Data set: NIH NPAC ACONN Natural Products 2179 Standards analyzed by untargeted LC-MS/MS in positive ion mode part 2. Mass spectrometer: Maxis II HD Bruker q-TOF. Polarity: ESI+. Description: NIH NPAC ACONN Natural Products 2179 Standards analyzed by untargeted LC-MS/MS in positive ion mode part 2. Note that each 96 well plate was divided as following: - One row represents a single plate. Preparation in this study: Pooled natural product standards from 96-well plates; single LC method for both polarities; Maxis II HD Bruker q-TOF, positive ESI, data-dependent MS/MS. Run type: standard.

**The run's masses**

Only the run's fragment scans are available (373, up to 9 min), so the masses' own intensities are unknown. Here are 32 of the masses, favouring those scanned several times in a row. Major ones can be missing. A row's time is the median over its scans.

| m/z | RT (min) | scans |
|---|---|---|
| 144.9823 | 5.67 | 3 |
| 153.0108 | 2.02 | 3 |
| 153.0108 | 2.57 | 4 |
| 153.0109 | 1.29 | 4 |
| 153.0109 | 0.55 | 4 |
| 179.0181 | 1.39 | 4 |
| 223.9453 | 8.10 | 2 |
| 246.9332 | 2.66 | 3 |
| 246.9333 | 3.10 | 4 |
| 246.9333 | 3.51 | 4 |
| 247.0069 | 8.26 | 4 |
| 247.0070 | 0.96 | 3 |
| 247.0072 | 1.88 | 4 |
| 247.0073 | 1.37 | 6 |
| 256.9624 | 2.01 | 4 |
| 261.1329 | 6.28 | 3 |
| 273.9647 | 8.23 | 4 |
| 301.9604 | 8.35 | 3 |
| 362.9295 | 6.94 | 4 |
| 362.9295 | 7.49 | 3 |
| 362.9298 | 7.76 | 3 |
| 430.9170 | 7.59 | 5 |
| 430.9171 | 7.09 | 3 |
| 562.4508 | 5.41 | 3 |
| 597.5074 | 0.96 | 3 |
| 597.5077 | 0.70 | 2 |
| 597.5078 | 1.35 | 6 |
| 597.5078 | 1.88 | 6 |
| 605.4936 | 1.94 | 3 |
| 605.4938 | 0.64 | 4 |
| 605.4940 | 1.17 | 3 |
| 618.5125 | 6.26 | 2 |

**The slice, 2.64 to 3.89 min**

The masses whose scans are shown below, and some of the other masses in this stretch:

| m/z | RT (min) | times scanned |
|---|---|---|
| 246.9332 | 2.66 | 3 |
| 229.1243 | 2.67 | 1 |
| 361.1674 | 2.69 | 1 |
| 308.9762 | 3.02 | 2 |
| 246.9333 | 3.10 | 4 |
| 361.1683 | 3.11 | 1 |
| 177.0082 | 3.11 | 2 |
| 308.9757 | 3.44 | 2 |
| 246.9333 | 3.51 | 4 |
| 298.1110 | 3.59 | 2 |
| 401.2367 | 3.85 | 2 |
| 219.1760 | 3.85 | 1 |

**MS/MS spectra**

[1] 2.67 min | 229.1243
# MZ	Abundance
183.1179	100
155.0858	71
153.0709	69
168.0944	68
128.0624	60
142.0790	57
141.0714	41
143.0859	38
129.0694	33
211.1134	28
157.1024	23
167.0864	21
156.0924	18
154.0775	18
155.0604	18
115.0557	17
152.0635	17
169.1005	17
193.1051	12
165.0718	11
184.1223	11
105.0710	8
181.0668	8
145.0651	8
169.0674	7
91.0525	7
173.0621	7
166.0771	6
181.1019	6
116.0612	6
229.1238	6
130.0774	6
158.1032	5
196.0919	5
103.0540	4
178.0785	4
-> Fragments: 183.1179 C14H15+, 155.0858 C12H11+, 153.0709 C12H9+. Ion formula C15H17O2+; adduct and structure open. Confidence 1.00. Class: Prenol lipids.

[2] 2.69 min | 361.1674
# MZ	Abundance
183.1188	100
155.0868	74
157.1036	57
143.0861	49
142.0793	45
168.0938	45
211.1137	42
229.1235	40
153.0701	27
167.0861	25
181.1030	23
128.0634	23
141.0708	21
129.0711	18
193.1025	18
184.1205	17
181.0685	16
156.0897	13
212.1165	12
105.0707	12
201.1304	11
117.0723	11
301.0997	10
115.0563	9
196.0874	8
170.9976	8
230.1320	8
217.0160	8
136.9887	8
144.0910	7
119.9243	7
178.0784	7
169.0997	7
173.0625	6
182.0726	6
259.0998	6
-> Assigned product ions: 183.1188 C14H15+, 155.0868 C12H11+. Ion formula C20H25O6+; adduct and structure open. Confidence 0.96. Class: Prenol lipids.

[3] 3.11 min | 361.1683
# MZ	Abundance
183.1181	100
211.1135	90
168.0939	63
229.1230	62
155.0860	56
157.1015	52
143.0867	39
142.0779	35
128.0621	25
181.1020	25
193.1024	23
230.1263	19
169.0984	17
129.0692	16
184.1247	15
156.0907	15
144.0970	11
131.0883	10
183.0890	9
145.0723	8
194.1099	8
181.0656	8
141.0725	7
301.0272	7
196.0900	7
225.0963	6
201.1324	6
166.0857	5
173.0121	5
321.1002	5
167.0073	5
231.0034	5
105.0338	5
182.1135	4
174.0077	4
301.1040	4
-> Fragments: 229.1230 C15H17O2+, 211.1135 C15H15O+, 183.1181 C14H15+, 155.0860 C12H11+. Ion formula C20H25O6+; adduct and structure open. Confidence 0.96. Class: Prenol lipids.

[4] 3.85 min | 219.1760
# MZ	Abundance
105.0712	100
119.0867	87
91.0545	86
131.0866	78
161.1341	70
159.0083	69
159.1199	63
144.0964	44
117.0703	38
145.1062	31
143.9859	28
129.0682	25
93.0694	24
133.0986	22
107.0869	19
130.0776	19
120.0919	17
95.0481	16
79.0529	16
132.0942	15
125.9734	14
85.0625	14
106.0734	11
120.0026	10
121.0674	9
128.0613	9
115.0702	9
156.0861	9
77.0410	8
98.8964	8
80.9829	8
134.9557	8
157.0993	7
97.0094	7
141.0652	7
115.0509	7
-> Ion formula C15H23O+; adduct and structure open. Confidence 0.93.
Structure candidates for C15H24O2 [M+H-H2O]+, most likely first: 14% CC1(CO)CCCC2(C)C3=C(CCC12)COC3; 86% something else

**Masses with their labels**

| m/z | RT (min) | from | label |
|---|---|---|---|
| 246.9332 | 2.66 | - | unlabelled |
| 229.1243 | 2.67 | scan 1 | C15H17O2+ |
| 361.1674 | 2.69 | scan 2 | C20H25O6+ |
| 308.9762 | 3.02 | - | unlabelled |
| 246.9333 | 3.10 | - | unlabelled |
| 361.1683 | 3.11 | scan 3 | C20H25O6+ |
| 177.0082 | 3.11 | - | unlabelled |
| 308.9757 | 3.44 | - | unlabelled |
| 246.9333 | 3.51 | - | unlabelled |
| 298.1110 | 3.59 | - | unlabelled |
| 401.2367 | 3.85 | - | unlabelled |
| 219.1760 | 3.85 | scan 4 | C15H23O+ |